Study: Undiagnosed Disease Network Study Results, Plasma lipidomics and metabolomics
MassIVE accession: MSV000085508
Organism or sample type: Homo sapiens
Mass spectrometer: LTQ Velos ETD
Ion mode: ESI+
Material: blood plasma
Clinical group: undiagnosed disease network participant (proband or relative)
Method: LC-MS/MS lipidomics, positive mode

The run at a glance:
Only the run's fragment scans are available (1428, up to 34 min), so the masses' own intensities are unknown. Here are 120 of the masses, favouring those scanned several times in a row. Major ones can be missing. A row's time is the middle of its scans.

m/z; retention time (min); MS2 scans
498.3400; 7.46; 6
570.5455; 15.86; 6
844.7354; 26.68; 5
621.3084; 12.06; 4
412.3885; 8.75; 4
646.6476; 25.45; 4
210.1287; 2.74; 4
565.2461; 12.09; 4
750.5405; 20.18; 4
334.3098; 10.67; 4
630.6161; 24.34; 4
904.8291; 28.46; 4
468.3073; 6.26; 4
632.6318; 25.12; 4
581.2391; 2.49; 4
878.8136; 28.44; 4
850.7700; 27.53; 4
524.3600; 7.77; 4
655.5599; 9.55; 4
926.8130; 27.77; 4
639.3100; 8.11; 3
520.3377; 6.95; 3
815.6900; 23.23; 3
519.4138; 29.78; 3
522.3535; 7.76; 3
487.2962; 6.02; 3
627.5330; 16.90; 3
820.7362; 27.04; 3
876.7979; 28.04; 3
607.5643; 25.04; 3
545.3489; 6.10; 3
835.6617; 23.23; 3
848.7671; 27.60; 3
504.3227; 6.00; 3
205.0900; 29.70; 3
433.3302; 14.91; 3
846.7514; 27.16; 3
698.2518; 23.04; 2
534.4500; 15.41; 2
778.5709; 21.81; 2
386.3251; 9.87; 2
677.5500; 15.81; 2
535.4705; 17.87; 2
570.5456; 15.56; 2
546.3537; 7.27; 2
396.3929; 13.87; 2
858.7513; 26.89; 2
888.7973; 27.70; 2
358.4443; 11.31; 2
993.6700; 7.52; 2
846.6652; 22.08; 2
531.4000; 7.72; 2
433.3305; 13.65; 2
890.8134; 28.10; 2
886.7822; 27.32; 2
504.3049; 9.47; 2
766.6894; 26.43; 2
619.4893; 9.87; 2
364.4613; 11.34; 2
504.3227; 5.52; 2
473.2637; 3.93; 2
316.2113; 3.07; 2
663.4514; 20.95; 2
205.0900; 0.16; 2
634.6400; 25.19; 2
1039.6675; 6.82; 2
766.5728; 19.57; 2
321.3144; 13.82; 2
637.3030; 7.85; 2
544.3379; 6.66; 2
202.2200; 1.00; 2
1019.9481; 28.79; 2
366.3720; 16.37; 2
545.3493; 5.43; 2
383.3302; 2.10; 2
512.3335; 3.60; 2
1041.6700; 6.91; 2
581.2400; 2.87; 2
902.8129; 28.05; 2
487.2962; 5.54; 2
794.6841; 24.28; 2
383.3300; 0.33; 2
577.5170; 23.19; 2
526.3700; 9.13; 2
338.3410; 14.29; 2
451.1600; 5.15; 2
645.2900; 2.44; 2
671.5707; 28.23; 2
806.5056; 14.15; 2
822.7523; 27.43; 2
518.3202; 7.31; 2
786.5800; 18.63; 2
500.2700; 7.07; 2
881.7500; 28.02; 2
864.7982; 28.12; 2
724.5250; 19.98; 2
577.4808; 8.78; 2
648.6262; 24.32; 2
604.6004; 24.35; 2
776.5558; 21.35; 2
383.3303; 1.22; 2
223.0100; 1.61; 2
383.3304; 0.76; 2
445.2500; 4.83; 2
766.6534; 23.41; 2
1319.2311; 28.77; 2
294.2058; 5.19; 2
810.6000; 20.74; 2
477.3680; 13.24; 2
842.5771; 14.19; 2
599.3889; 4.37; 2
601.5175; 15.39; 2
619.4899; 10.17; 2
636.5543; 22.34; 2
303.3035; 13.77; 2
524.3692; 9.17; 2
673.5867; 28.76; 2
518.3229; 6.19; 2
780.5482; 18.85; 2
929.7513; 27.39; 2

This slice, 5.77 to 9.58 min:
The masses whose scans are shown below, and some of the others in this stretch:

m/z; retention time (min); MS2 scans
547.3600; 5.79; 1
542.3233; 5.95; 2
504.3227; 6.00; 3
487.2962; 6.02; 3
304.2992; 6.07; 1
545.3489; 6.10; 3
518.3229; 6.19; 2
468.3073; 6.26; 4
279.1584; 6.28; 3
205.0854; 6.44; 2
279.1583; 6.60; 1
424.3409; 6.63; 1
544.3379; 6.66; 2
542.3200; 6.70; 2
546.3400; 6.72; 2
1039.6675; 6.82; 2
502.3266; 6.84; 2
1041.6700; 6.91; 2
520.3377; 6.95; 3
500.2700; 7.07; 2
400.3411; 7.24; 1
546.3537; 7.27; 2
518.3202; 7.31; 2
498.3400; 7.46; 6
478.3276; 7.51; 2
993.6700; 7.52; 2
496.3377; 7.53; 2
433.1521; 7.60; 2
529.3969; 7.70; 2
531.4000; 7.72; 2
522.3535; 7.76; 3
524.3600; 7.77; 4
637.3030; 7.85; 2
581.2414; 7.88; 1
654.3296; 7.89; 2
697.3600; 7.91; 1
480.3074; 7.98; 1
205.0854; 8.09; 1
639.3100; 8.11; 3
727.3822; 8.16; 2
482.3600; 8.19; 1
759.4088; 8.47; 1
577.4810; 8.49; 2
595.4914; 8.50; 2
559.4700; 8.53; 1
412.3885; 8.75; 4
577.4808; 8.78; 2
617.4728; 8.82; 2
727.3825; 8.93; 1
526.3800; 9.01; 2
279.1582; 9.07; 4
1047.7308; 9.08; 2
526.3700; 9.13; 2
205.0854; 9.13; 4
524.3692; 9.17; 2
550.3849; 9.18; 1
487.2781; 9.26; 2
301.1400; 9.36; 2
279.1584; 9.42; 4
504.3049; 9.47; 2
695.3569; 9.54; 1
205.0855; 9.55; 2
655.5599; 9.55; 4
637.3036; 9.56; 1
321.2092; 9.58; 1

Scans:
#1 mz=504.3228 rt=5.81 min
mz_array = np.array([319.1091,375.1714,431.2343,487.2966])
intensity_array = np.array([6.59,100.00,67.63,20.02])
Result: Tentative composition C29H47NO4P+.
Chance of each structure for C29H43O4P [M+NH4]+: CC(C)(C)c1cc2c(c(C(C)(C)C)c1)OP(=O)(O)Oc1c(cc(C(C)(C)C)cc1C(C)(C)C)C2: 47%; none of these: 53%
Annotated peaks: 319.1091 = C17H20O4P+; 375.1714 = C21H28O4P+; 431.2343 = C25H36O4P+; 487.2966 = C29H44O4P+

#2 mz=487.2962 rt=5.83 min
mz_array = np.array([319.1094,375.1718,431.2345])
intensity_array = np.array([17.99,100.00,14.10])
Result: [M+H]+ of C29H43O4P; best candidate, uncertain: CC(C)(C)c1cc2c(c(C(C)(C)C)c1)OP(=O)(O)Oc1c(cc(C(C)(C)C)cc1C(C)(C)C)C2. Likely class: Organic phosphoric acids and derivatives.
Chance of each structure for C29H43O4P [M+H]+: CC(C)(C)c1cc2c(c(C(C)(C)C)c1)OP(=O)(O)Oc1c(cc(C(C)(C)C)cc1C(C)(C)C)C2: 53%; CC(C)(C)c1ccc2c(C(C)(C)C)c1Cc1c(C(C)(C)C)ccc(c1C(C)(C)C)OP(=O)(O)O2: 4%; COP1(=O)Oc2c(cc(C(C)(C)C)cc2C(C)(C)C)-c2cc(C(C)(C)C)cc(C(C)(C)C)c2O1: 4%; CC(C)(C)c1cc2c(c(C(C)(C)C)c1)Cc1c(cc(C(C)(C)C)cc1C(C)(C)C)OP(=O)(O)O2: 4%; none of these: 35%
Annotated peaks: 319.1094 = C17H20O4P+; 375.1718 = C21H28O4P+; 431.2345 = C25H36O4P+

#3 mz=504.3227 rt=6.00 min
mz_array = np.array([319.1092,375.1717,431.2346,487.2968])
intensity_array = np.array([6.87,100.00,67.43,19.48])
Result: Appears at about the same time as scan 2, and the two masses fit one molecule, C29H43O4P, as [M+H]+ there and [M+NH4]+ here. That would make the ion C29H47NO4P+.
Chance of each structure for C29H43O4P [M+NH4]+: CC(C)(C)c1cc2c(c(C(C)(C)C)c1)OP(=O)(O)Oc1c(cc(C(C)(C)C)cc1C(C)(C)C)C2: 47%; none of these: 53%
Annotated peaks: 319.1092 = C17H20O4P+; 375.1717 = C21H28O4P+; 431.2346 = C25H36O4P+; 487.2968 = C29H44O4P+

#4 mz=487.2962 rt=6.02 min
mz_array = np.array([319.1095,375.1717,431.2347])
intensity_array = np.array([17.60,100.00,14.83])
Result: [M+H]+ of C29H43O4P; best candidate, uncertain: CC(C)(C)c1cc2c(c(C(C)(C)C)c1)OP(=O)(O)Oc1c(cc(C(C)(C)C)cc1C(C)(C)C)C2. Likely class: Organic phosphoric acids and derivatives.
Chance of each structure for C29H43O4P [M+H]+: CC(C)(C)c1cc2c(c(C(C)(C)C)c1)OP(=O)(O)Oc1c(cc(C(C)(C)C)cc1C(C)(C)C)C2: 53%; CC(C)(C)c1ccc2c(C(C)(C)C)c1Cc1c(C(C)(C)C)ccc(c1C(C)(C)C)OP(=O)(O)O2: 4%; COP1(=O)Oc2c(cc(C(C)(C)C)cc2C(C)(C)C)-c2cc(C(C)(C)C)cc(C(C)(C)C)c2O1: 4%; CC(C)(C)c1cc2c(c(C(C)(C)C)c1)Cc1c(cc(C(C)(C)C)cc1C(C)(C)C)OP(=O)(O)O2: 4%; none of these: 35%
Annotated peaks: 319.1095 = C17H20O4P+; 375.1717 = C21H28O4P+; 431.2347 = C25H36O4P+

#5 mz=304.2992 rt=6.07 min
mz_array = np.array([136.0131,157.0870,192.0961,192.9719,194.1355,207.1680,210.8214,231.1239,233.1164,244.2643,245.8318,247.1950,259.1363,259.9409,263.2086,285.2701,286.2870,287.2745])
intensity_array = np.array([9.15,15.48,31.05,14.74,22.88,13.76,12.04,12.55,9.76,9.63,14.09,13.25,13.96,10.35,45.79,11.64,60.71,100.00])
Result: Tentative composition C21H38N+.

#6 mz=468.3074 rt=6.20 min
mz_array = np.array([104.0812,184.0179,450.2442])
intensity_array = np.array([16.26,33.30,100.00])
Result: Tentative composition C22H47NO7P+. This scan alone may not settle the call. Much of the strong signal is not assigned to this ion.

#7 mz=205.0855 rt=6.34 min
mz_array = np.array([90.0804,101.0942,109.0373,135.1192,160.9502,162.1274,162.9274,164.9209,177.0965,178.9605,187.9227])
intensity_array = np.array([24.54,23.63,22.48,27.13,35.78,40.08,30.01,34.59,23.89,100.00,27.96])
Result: Likely inorganic or metal-containing ion.

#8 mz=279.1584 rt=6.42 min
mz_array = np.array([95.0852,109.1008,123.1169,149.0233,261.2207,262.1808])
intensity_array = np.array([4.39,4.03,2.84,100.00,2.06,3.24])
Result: [M+H]+ of C16H22O4; a weak lead is Dibutyl phthalate, CCCCOC(=O)c1ccccc1C(=O)OCCCC or something close to it. Likely class: Benzene and substituted derivatives.
Annotated peaks: 95.0852 = C7H11+; 109.1008 = C8H13+; 149.0233 = C8H5O3+

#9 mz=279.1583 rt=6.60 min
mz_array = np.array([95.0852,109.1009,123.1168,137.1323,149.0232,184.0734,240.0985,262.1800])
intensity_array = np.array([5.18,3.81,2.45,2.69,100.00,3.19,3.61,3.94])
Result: [M+H]+ of C16H22O4; a weak lead is Dibutyl phthalate, CCCCOC(=O)c1ccccc1C(=O)OCCCC or something close to it. Likely class: Benzene and substituted derivatives.
Annotated peaks: 95.0852 = C7H11+; 149.0232 = C8H5O3+

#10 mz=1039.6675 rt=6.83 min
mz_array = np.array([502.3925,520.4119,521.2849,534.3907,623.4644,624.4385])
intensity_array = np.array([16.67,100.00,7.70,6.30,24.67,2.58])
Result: Tentative composition C52H101N2O14P2+. This scan alone may not settle the call. Much of the strong signal is not assigned to this ion.

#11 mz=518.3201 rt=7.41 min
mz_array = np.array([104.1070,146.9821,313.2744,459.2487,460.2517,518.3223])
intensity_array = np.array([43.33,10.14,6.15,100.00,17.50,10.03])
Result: Lipid LPC 16:0 (C24H50NO7P, [M+Na]+); chains and positions are not fixed.
Annotated peaks: 104.1070 = C5H14NO+; 146.9821 = C2H5NaO4P+; 313.2744 = C19H37O3+; 459.2487 = C21H41NaO7P+; 518.3223 = C24H50NNaO7P+ precursor

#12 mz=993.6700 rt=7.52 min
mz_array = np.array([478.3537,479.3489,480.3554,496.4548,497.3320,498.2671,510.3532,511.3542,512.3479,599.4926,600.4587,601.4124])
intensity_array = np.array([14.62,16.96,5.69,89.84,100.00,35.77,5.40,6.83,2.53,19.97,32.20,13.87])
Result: Tentative composition C48H101N2O14P2+. The selected precursor is its M+2 isotope peak.

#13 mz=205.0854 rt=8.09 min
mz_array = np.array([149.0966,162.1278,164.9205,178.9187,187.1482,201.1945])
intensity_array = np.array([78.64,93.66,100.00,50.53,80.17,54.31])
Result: Tentative composition C12H13O3+. This scan alone may not settle the call.

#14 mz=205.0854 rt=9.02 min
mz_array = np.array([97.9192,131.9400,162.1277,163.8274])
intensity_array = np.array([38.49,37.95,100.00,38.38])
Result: Composition C12H13O3+; not identified further. This scan alone may not settle the call.

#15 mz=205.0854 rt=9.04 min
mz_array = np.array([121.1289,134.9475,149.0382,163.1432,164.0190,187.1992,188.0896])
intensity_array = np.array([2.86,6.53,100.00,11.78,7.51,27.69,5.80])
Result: Tentative composition C12H13O3+. This scan alone may not settle the call.

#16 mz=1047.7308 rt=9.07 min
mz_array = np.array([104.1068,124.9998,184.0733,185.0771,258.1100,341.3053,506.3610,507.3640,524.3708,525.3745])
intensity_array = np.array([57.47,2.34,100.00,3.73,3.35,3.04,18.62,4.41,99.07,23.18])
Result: Composition C52H109N2O14P2+; not identified further. Likely class: Glycerophospholipids.
Annotated peaks: 104.1068 = C5H14NO+; 184.0733 = C5H15NO4P+

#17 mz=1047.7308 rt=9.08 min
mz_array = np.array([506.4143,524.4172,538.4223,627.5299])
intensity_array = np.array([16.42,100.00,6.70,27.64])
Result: Composition C52H109N2O14P2+; not identified further. This scan alone may not settle the call. Much of the strong signal is not assigned to this ion.

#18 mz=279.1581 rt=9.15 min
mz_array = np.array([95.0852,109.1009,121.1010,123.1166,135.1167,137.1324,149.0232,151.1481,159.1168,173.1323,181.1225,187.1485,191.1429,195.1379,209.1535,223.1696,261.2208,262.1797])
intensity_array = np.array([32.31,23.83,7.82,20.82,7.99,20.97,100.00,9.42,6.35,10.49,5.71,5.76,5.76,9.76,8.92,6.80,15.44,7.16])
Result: Likely formula C16H22O4 ([M+H]+, ion C16H23O4+). Likely class: Benzene and substituted derivatives.
Annotated peaks: 95.0852 = C7H11+; 109.1009 = C8H13+; 121.1010 = C9H13+; 123.1166 = C9H15+; 135.1167 = C10H15+; 137.1324 = C10H17+; 149.0232 = C8H5O3+; 151.1481 = C11H19+; 159.1168 = C12H15+; 173.1323 = C13H17+; 181.1225 = C11H17O2+; 187.1485 = C14H19+; 191.1429 = C13H19O+; 195.1379 = C12H19O2+; 209.1535 = C13H21O2+; 223.1696 = C14H23O2+

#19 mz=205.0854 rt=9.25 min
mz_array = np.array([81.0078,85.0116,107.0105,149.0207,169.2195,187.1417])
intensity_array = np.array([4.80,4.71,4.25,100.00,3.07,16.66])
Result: Tentative composition C12H13O3+. Much of the strong signal is not assigned to this ion.

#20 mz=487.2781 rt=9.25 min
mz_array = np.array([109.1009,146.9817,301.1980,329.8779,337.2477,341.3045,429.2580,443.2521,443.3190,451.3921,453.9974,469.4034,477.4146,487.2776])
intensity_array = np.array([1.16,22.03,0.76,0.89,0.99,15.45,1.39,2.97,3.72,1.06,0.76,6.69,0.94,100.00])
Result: Likely formula C23H45O7P ([M+Na]+, ion C23H45NaO7P+). Likely class: Glycerophospholipids.
Chance of each structure for C23H45O7P [M+Na]+: CCCCCCCCCCCCCCCCCC(=O)OCC(O)COP1(=O)OCCO1 (in silico): 19%; none of these: 81%
Annotated peaks: 109.1009 = C8H13+; 146.9817 = C2H5NaO4P+; 341.3045 = C21H41O3+; 443.2521 = C21H41NaO6P+; 487.2776 = C23H45NaO7P+ precursor

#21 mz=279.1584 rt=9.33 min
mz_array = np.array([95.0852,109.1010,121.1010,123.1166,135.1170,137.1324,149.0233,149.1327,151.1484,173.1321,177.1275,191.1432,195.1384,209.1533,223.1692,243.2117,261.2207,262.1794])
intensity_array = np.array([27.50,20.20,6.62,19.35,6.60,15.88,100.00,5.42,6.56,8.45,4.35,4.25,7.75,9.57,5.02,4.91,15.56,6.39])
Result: Likely formula C16H22O4 ([M+H]+, ion C16H23O4+). Likely class: Benzene and substituted derivatives.
Annotated peaks: 95.0852 = C7H11+; 109.1010 = C8H13+; 121.1010 = C9H13+; 123.1166 = C9H15+; 135.1170 = C10H15+; 137.1324 = C10H17+; 149.0233 = C8H5O3+; 149.1327 = C11H17+; 151.1484 = C11H19+; 173.1321 = C13H17+; 177.1275 = C12H17O+; 191.1432 = C13H19O+; 195.1384 = C12H19O2+; 209.1533 = C13H21O2+; 223.1692 = C14H23O2+

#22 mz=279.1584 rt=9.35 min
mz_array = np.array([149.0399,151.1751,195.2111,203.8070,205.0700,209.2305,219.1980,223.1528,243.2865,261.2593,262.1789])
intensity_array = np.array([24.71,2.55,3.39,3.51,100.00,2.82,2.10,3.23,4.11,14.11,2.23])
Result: Composition C16H23O4+; not identified further. This scan alone may not settle the call. Much of the strong signal is not assigned to this ion.

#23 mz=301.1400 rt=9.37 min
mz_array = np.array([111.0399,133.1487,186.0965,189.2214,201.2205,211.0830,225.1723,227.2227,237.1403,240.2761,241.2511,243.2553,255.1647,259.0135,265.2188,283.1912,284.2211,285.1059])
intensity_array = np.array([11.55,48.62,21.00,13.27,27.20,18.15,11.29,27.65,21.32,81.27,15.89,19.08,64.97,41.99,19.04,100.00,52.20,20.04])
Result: Tentative composition C16H22NaO4+. This scan alone may not settle the call. Much of the strong signal is not assigned to this ion.

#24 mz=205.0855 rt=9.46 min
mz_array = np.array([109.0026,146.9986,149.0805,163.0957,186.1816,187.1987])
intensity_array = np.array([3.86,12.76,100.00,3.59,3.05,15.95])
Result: Tentative composition C12H13O3+. This scan alone may not settle the call. Much of the strong signal is not assigned to this ion.

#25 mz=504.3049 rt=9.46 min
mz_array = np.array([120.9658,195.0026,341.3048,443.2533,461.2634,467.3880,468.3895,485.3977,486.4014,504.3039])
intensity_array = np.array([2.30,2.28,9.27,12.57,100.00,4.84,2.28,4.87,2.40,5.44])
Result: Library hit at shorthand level: LPE 18:0 | C23H48NO7P | [M+Na]+. The spectrum gives chain length, not branching or attachment site. Class: lysophosphatidylethanolamine.
Annotated peaks: 195.0026 = C3H9NaO6P+; 341.3048 = C21H41O3+; 443.2533 = C21H41NaO6P+; 461.2634 = C21H43NaO7P+; 504.3039 = C23H48NNaO7P+ precursor

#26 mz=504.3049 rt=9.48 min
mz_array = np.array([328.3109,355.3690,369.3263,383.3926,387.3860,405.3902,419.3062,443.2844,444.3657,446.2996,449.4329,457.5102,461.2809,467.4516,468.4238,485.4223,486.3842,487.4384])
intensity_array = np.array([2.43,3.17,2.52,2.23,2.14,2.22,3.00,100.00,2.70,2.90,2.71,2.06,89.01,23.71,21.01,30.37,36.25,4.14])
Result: Composition C23H48NNaO7P+; not identified further. This scan alone may not settle the call. Much of the strong signal is not assigned to this ion.

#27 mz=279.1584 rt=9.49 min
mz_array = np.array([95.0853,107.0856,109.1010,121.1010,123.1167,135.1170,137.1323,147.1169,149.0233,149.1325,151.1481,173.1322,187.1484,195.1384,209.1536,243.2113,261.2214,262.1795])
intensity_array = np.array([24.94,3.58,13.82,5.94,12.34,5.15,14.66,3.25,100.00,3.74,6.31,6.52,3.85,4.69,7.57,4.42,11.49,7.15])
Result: Likely formula C16H22O4 ([M+H]+, ion C16H23O4+). Likely class: Benzene and substituted derivatives.
Annotated peaks: 95.0853 = C7H11+; 109.1010 = C8H13+; 121.1010 = C9H13+; 123.1167 = C9H15+; 135.1170 = C10H15+; 137.1323 = C10H17+; 149.0233 = C8H5O3+; 151.1481 = C11H19+; 173.1322 = C13H17+; 195.1384 = C12H19O2+; 209.1536 = C13H21O2+

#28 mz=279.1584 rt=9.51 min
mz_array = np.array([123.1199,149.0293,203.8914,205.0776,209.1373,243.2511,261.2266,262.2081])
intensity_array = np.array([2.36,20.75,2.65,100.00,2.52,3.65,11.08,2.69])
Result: Composition C16H23O4+; not identified further. This scan alone may not settle the call. Much of the strong signal is not assigned to this ion.

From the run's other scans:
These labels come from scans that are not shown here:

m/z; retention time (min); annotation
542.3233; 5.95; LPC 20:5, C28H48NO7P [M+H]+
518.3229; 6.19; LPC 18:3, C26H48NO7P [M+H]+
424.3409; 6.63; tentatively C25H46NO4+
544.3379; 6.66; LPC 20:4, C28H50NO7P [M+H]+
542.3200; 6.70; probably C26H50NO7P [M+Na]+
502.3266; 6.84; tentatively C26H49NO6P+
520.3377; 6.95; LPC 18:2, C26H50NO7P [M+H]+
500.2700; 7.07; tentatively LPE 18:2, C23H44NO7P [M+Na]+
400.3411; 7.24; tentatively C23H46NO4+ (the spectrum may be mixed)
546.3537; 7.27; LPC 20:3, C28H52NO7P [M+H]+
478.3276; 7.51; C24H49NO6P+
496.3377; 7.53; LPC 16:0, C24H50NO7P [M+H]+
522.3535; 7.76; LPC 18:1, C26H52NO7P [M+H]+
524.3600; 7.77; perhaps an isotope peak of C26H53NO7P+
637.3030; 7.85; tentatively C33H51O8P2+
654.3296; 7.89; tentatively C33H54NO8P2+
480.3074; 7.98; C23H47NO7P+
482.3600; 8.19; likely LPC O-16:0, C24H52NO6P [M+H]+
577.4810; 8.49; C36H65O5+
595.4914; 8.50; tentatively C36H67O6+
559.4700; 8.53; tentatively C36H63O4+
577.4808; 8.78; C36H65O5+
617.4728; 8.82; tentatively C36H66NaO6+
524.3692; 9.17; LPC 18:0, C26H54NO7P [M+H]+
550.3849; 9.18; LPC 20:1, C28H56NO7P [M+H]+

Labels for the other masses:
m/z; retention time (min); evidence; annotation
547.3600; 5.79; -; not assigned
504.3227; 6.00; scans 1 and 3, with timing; probably [M+NH4]+ of the molecule that gives 487.2962 (C29H43O4P), usually a lab contaminant
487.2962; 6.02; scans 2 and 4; tentatively CC(C)(C)c1cc2c(c(C(C)(C)C)c1)OP(=O)(O)Oc1c(cc(C(C)(C)C)cc1C(C)(C)C)C2, C29H43O4P [M+H]+, usually a lab contaminant
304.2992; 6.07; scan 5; tentatively C21H38N+
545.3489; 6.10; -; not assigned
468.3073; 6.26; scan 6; tentatively C22H47NO7P+ (the spectrum may be mixed)
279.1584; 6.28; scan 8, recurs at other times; tentatively Dibutyl phthalate or an isomer, C16H22O4 [M+H]+, usually a lab contaminant (perhaps background, or a peak's tail)
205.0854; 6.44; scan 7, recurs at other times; probably an inorganic or metal-containing ion (perhaps background, or a peak's tail)
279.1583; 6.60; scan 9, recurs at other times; tentatively Dibutyl phthalate or an isomer, C16H22O4 [M+H]+, usually a lab contaminant (perhaps background, or a peak's tail)
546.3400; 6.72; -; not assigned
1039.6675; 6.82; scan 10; tentatively C52H101N2O14P2+ (the spectrum may be mixed)
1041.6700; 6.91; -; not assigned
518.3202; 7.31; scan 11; LPC 16:0, C24H50NO7P [M+Na]+
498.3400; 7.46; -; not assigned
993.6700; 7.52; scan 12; perhaps an isotope peak of C48H101N2O14P2+
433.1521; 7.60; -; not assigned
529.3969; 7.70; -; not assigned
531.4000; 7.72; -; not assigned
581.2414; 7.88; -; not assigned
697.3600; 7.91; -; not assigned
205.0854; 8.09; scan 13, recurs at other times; tentatively C12H13O3+ (perhaps background, or a peak's tail)
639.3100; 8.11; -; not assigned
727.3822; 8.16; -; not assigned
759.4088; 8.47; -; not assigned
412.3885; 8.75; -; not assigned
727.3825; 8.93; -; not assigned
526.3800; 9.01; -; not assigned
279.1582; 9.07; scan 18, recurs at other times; probably C16H22O4 [M+H]+ (perhaps background, or a peak's tail)
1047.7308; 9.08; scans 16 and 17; C52H109N2O14P2+
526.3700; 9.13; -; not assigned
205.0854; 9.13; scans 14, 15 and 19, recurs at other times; probably C12H13O3+ (perhaps background, or a peak's tail)
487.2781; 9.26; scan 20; probably C23H45O7P [M+Na]+
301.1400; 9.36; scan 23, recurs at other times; tentatively C16H22NaO4+ (the spectrum may be mixed) (perhaps background, or a peak's tail)
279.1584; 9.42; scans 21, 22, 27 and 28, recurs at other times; probably C16H22O4 [M+H]+ (perhaps background, or a peak's tail)
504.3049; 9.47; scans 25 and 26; putatively LPE 18:0, C23H48NO7P [M+Na]+
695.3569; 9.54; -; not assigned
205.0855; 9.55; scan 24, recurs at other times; tentatively C12H13O3+ (the spectrum may be mixed) (perhaps background, or a peak's tail)
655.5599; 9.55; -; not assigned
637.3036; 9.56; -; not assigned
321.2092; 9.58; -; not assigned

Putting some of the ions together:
- At 6.02 min, 2 masses probably come from one molecule, tentatively CC(C)(C)c1cc2c(c(C(C)(C)C)c1)OP(=O)(O)Oc1c(cc(C(C)(C)C)cc1C(C)(C)C)C2 (C29H43O4P), usually a lab contaminant: 487.2962 [M+H]+ and 504.3227 [M+NH4]+.